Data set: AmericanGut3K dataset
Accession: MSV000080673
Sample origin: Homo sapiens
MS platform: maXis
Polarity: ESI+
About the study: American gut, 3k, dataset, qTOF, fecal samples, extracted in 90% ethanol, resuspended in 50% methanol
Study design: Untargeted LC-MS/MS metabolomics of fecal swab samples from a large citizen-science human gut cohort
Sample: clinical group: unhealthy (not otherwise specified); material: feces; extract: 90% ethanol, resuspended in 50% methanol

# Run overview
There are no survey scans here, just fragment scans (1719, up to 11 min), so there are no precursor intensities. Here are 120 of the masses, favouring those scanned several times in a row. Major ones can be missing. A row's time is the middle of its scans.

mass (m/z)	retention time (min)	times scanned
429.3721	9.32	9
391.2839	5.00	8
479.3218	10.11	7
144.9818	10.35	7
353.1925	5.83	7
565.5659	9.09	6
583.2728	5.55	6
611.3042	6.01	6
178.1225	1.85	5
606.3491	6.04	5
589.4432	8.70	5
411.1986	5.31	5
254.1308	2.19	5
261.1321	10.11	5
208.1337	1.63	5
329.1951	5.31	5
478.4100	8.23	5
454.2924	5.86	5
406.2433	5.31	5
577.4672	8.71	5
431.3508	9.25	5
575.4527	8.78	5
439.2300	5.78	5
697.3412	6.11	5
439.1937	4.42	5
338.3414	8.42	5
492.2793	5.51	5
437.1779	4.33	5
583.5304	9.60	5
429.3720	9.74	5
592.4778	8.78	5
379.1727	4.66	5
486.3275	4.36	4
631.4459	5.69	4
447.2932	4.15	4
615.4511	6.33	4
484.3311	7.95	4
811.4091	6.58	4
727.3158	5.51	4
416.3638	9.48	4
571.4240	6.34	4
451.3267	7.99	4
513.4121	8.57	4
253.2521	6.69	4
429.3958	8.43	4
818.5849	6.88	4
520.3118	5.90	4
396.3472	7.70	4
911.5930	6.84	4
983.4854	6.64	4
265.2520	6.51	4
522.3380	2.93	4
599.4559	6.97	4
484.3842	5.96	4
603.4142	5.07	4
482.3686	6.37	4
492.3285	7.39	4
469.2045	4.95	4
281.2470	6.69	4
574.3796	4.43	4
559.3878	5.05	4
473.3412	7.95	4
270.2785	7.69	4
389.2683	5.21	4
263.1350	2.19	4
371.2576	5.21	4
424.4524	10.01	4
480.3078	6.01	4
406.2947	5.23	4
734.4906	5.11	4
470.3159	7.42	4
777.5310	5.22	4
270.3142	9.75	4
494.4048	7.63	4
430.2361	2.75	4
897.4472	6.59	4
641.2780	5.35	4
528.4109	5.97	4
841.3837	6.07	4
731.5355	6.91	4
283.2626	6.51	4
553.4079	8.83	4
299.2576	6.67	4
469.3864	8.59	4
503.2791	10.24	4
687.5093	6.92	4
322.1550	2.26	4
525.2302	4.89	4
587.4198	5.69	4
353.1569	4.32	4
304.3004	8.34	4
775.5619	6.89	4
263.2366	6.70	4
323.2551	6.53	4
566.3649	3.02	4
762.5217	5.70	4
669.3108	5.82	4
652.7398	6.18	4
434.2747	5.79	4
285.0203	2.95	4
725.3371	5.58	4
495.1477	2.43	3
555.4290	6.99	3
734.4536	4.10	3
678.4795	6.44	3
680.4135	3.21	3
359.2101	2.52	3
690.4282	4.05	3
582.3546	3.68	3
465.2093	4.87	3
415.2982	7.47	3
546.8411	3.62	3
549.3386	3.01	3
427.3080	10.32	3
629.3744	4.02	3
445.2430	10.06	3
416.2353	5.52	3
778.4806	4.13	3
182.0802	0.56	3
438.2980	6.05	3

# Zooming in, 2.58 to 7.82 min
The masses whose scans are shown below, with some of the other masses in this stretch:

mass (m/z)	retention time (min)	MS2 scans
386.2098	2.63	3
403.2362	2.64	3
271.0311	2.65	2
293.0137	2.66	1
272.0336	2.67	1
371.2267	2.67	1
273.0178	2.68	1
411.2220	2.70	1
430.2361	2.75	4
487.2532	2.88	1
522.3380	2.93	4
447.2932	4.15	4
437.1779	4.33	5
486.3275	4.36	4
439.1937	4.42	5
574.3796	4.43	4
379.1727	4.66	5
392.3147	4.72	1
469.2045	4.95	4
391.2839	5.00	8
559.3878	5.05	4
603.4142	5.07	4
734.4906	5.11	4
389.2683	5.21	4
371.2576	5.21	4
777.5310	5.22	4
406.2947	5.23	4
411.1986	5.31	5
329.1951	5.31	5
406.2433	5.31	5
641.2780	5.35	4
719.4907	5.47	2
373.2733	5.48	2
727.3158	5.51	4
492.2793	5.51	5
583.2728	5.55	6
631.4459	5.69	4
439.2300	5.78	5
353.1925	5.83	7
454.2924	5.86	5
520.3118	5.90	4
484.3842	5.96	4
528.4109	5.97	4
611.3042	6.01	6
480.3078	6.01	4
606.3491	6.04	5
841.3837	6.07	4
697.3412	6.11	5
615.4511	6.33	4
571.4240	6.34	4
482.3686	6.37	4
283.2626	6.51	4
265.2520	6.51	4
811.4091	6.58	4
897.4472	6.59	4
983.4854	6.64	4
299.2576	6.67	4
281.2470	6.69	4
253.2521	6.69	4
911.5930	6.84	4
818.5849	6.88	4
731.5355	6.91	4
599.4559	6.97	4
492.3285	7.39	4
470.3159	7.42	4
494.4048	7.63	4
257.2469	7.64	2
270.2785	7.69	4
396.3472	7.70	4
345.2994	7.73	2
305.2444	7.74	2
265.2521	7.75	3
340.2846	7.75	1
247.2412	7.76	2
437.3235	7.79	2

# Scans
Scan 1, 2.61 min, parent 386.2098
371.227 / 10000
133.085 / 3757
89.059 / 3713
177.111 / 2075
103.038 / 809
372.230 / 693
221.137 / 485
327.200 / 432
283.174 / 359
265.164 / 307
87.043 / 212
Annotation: Reads as magnesium adduct ion (MgC13H34N2O9+). A better scan would help confirm this.

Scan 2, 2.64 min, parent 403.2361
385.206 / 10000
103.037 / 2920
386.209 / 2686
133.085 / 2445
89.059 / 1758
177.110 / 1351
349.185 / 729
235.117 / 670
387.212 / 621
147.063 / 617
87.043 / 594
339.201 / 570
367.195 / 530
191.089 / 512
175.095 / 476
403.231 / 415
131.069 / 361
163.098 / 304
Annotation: Reads as magnesium adduct ion (MgC14H36N4O6Na+).

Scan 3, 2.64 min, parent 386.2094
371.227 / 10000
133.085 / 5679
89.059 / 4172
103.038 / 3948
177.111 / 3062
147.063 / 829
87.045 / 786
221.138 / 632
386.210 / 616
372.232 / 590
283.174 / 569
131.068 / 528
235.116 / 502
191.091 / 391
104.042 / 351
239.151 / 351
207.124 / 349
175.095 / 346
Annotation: Reads as magnesium adduct ion (MgC13H34N2O9+).

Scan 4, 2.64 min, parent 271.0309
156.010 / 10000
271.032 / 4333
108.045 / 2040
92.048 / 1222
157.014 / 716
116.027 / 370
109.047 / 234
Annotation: C9H10N4O2S2, seen as [M+H]+. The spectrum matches sulfamethizole, Cc1nnc(NS(=O)(=O)c2ccc(N)cc2)s1 (MSI level 2). (Benzene and substituted derivatives).
Fragment ions:
m/z 92.048 C6H6N+
m/z 108.045 C6H6NO+
m/z 116.027 C3H6N3S+
m/z 156.010 C6H6NO2S+
m/z 271.032 C9H11N4O2S2+ precursor

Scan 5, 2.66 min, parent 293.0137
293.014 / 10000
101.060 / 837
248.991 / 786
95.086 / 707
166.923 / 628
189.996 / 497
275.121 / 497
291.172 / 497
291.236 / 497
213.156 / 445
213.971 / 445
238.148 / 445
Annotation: Comes out with scan 4, and together they fit one molecule, C9H10N4O2S2, as [M+H]+ there and [M+Na]+ here. So this ion is probably C9H10N4NaO2S2+.

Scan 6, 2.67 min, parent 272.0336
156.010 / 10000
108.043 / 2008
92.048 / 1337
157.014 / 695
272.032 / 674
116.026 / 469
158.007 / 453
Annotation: Tentatively sulfamethizole, Cc1nnc(NS(=O)(=O)c2ccc(N)cc2)s1 (C9H10N4O2S2, [M+H]+). The selected precursor is its M+1 isotope peak.

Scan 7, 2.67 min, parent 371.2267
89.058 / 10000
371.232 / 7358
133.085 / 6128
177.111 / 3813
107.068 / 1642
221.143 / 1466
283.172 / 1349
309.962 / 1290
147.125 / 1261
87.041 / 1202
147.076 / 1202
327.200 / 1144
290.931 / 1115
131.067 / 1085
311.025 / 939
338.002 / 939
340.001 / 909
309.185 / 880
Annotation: Small ions: 147.076 C5H11N2O3+. No formula scored well. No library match.

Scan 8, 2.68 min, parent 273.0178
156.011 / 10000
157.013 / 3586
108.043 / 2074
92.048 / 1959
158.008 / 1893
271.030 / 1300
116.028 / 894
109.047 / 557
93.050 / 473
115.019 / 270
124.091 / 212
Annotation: Candidate ion formulas, none certain: C9H9N2O6S+, score 0.64. Top candidate: [M+H]+ of C9H8N2O6S. If C9H9N2O6S+: assigned ions: 158.008 C5H4NO5+, 156.011 C6H6NO2S+, 108.043 C6H6NO+, 92.048 C6H6N+. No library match.

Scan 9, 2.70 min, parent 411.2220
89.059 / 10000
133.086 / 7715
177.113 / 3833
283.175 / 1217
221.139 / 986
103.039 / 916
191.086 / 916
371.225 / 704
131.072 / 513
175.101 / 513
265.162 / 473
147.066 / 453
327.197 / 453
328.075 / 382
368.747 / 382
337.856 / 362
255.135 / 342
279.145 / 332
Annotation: Tentative composition C18H35O10+. A better scan would help confirm this.
Fragment ions:
m/z 89.059 C4H9O2+
m/z 103.039 C4H7O3+
m/z 133.086 C6H13O3+
m/z 221.139 C10H21O5+
m/z 283.175 C12H27O7+

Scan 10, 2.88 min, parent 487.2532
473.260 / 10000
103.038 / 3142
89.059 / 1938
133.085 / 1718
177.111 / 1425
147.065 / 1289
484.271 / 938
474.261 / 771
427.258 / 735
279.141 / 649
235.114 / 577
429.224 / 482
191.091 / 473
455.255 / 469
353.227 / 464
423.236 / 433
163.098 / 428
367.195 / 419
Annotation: Small ions: 103.038 C4H7O3+, 89.059 C4H9O2+. Often a marker: 89.059 (polyethylene glycol unit); isomers are possible. No formula scored well. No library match.

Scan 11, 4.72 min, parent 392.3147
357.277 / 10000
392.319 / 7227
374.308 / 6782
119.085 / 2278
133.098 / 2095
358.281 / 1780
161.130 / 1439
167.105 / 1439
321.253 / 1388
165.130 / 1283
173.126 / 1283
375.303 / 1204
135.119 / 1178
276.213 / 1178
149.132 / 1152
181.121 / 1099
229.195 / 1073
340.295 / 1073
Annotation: Mass differences fit H2O + NH3 to 357.277. Small ions: 149.132 C11H17+, 119.085 C9H11+. No formula scored well. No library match.

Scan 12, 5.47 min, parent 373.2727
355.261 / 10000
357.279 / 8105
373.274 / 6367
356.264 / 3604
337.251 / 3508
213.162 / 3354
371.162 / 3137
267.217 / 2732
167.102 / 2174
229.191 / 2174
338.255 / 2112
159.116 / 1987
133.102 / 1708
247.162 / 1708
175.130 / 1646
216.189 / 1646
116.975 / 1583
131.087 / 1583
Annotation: Ion formula C24H37O3+; adduct and structure open.

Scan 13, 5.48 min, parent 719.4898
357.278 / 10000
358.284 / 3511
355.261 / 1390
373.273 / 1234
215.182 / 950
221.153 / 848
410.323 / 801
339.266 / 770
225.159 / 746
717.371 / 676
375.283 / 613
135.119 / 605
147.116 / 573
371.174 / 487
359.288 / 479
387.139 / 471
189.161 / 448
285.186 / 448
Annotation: Tentative composition C36H72NaO12+. Another ion of the same compound would help confirm this.
Fragment ions:
m/z 147.116 C11H15+
m/z 221.153 C14H21O2+
m/z 357.278 C24H37O2+
m/z 373.273 C24H37O3+

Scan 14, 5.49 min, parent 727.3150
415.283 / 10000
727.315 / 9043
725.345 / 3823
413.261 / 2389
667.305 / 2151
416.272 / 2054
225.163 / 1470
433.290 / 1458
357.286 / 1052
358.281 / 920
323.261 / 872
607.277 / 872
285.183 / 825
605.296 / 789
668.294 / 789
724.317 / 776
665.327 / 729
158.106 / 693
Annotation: Tentative composition C33H52NaO16+. Another ion of the same compound would help confirm this.
Fragment ions:
m/z 225.163 C17H21+
m/z 433.290 C24H42NaO5+
m/z 605.296 C32H45O11+
m/z 607.277 C31H43O12+
m/z 727.315 C33H52NaO16+ precursor

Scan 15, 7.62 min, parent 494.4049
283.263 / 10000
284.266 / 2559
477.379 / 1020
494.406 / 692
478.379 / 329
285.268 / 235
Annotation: Ion formula C26H56NO7+; adduct and structure open. Some main peaks are unassigned, so the spectrum may be mixed.

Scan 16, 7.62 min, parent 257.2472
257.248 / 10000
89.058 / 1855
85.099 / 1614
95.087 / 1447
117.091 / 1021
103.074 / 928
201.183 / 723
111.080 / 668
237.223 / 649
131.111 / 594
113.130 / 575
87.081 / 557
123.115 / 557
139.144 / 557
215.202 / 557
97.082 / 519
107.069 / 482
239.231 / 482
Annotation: Ion formula C16H33O2+; adduct and structure open. A better scan would help confirm this.

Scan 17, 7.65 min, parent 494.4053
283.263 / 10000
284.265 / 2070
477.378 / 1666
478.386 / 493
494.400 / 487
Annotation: Ion formula C26H56NO7+; adduct and structure open. Some main peaks are unassigned, so the spectrum may be mixed.

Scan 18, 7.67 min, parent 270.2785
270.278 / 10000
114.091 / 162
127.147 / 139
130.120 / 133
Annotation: Ion C17H36NO+, likely [M+H]+ of C17H35NO; structure open.
Candidates for C17H35NO [M+H]+, with the chance of each:
Capsi-amide, CC(=O)NCCCCCCCCCCCCC(C)C (0.16)
N-decylheptanamide, CCCCCCCCCCNC(=O)CCCCCC (0.06)
N-dodecylpentanamide, CCCCCCCCCCCCNC(=O)CCCC (0.04)
not listed (0.74)
Fragment ions:
m/z 114.091 C6H12NO+
m/z 127.147 C9H19+
m/z 270.278 C17H36NO+ precursor

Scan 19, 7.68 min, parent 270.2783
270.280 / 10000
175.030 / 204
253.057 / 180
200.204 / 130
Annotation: Tentative composition C17H36NO+.

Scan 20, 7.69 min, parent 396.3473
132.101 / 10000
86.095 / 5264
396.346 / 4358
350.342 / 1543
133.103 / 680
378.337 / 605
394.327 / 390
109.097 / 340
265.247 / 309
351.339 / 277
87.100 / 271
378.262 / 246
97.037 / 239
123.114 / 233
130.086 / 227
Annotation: Likely the lipid FA 18:1 amide of leucine (C24H45NO3, [M+H]+). A better scan would help confirm this.
Fragment ions:
m/z 132.101 C6H14NO2+
m/z 350.342 C23H44NO+ (loss of CH2O2)
m/z 378.337 C24H44NO2+ (loss of H2O)
m/z 396.346 C24H46NO3+ precursor

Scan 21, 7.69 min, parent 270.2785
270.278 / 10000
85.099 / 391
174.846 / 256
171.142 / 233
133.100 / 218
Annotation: Tentative composition C17H36NO+.

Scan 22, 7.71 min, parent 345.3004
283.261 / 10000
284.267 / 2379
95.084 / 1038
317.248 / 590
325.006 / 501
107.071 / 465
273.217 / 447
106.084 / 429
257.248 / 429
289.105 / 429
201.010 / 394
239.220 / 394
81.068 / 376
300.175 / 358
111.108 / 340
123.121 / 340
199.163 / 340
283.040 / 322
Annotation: Tentative composition C20H41O4+. A better scan would help confirm this.
Candidates for C20H40O4 [M+H]+, with the chance of each:
2-(2-hydroxyethoxy)ethyl hexadecanoate, CCCCCCCCCCCCCCCC(=O)OCCOCCO (0.37)
14-(1-hydroxyethoxy)-3,3,14-trimethylpentadecanoic acid, CC(O)OC(C)(C)CCCCCCCCCCC(C)(C)CC(=O)O (0.14)
not listed (0.49)
Fragment ions:
m/z 107.071 C4H11O3+
m/z 257.248 C16H33O2+ (loss of C4H8O2)
m/z 283.261 C18H35O2+ (loss of C2H6O2)

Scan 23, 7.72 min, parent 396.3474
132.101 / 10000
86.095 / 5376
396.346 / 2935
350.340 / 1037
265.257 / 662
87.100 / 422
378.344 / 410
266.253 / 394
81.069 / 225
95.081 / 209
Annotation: Ion C24H46NO3+, likely [M+H]+ of C24H45NO3; structure open. Likely class: Carboxylic acids and derivatives.
Fragment ions:
m/z 86.095 C5H12N+
m/z 132.101 C6H14NO2+
m/z 350.340 C23H44NO+ (loss of CH2O2)
m/z 396.346 C24H46NO3+ precursor

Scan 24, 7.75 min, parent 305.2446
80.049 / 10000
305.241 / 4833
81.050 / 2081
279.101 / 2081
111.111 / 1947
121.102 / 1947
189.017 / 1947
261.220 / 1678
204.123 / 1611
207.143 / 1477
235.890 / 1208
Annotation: Ion formula C18H34NaO2+; adduct and structure open. Another ion of the same compound would help confirm this.

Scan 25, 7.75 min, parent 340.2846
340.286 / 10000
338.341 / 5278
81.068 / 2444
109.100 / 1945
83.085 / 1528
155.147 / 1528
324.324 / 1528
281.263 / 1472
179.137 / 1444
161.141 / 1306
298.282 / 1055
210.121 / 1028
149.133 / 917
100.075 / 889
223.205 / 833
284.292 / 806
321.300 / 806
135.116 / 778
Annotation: Ion formula C20H38NO3+; adduct and structure open. Some main peaks are unassigned, so the spectrum may be mixed.

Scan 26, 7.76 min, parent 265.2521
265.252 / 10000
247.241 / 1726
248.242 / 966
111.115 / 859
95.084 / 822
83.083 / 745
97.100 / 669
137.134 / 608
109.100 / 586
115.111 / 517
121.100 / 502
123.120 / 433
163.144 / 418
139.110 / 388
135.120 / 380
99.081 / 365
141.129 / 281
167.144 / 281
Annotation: Ion formula C18H33O+; adduct and structure open. A better scan would help confirm this.

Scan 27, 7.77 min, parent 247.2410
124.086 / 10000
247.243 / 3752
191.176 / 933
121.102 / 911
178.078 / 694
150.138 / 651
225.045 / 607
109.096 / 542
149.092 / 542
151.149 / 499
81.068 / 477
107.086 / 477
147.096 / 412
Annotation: Tentative composition C18H31+. A better scan would help confirm this. Some main peaks are unassigned, so the spectrum may be mixed.

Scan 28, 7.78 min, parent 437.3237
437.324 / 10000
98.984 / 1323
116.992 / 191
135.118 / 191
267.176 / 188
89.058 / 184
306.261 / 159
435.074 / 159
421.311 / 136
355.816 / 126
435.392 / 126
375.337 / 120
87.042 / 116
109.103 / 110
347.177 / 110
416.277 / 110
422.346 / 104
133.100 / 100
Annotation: Tentative composition C24H46NaO5+. Another ion of the same compound would help confirm this.
Fragment ions:
m/z 133.100 C10H13+
m/z 437.324 C24H46NaO5+ precursor

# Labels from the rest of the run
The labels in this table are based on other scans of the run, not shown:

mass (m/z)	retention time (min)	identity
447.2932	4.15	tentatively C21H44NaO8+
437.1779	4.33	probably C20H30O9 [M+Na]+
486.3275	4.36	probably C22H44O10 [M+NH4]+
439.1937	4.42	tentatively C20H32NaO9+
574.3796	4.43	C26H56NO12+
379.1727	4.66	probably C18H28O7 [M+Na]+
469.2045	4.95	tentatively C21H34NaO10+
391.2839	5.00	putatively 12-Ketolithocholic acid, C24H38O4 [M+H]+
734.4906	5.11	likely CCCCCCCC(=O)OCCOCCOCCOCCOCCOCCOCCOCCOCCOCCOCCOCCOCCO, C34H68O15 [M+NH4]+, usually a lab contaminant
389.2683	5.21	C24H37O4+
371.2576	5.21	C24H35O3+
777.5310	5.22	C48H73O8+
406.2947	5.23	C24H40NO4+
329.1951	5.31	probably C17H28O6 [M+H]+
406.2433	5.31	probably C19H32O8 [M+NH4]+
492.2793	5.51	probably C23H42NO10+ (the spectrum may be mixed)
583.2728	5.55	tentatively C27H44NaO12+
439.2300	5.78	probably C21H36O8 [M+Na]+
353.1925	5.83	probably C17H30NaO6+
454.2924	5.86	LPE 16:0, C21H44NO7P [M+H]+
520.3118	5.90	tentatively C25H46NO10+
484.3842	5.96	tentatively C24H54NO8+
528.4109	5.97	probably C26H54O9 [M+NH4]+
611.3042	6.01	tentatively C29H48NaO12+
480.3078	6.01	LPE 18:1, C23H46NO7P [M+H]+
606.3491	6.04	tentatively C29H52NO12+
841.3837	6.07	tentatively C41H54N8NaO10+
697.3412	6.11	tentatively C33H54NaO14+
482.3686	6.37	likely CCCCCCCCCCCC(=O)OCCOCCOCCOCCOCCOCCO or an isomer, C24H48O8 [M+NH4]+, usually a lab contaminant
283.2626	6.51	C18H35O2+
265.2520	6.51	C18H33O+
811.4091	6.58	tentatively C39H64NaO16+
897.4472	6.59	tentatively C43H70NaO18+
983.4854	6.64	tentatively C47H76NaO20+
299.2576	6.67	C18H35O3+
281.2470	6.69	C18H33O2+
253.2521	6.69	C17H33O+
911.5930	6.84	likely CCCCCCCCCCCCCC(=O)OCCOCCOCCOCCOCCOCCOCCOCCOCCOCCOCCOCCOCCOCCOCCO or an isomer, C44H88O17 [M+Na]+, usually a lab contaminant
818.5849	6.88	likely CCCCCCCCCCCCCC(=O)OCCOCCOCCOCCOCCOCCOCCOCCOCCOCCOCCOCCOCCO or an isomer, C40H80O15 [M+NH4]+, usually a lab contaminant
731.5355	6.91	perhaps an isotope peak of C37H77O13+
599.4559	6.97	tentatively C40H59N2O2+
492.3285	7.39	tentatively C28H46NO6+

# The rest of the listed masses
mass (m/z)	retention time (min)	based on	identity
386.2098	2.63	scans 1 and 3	probably a magnesium adduct ion, in a PEG-type series, so probably a contaminant
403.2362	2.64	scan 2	probably a magnesium adduct ion
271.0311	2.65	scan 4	putatively sulfamethizole, C9H10N4O2S2 [M+H]+, often an added standard
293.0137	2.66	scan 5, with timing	probably [M+Na]+ of the molecule that gives 271.0311 (putatively sulfamethizole), often an added standard
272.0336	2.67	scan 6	perhaps an isotope peak of C9H11N4O2S2+
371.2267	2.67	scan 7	unknown
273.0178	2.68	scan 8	unknown
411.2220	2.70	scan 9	tentatively C18H35O10+
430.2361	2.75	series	likely an ethoxylated polymer, in a series with steps of C2H4O
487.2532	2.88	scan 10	unknown
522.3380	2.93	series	likely an ethoxylated polymer, in a series with steps of C2H4O
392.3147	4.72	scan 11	unknown
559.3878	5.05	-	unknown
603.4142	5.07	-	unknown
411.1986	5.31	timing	probably [M+Na]+ of the molecule that gives 406.2433 (C19H32O8)
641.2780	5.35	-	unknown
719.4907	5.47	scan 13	tentatively C36H72NaO12+
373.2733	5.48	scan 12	probably C24H37O3+
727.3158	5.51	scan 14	tentatively C33H52NaO16+
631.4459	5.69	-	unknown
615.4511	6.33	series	likely an ethoxylated polymer, in a series with steps of C2H4O
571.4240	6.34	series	likely an ethoxylated polymer, in a series with steps of C2H4O
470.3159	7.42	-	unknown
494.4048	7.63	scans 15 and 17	probably C26H56NO7+ (the spectrum may be mixed)
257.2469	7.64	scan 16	probably C16H33O2+
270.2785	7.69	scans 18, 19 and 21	probably C17H35NO [M+H]+
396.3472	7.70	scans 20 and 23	likely FA 18:1 amide of leucine, C24H45NO3 [M+H]+
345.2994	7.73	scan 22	tentatively C20H41O4+
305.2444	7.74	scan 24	probably C18H34NaO2+
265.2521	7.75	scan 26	probably C18H33O+
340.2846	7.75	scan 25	probably C20H38NO3+ (the spectrum may be mixed)
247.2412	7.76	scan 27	tentatively C18H31+ (the spectrum may be mixed)
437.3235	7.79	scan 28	tentatively C24H46NaO5+

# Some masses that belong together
- At 2.65 min, 2 masses probably come from one molecule, putatively sulfamethizole (C9H10N4O2S2), often an added standard: 271.0311 [M+H]+ and 293.0137 [M+Na]+.
- At 5.31 min, 2 masses probably come from one molecule, C19H32O8: 406.2433 [M+NH4]+ and 411.1986 [M+Na]+.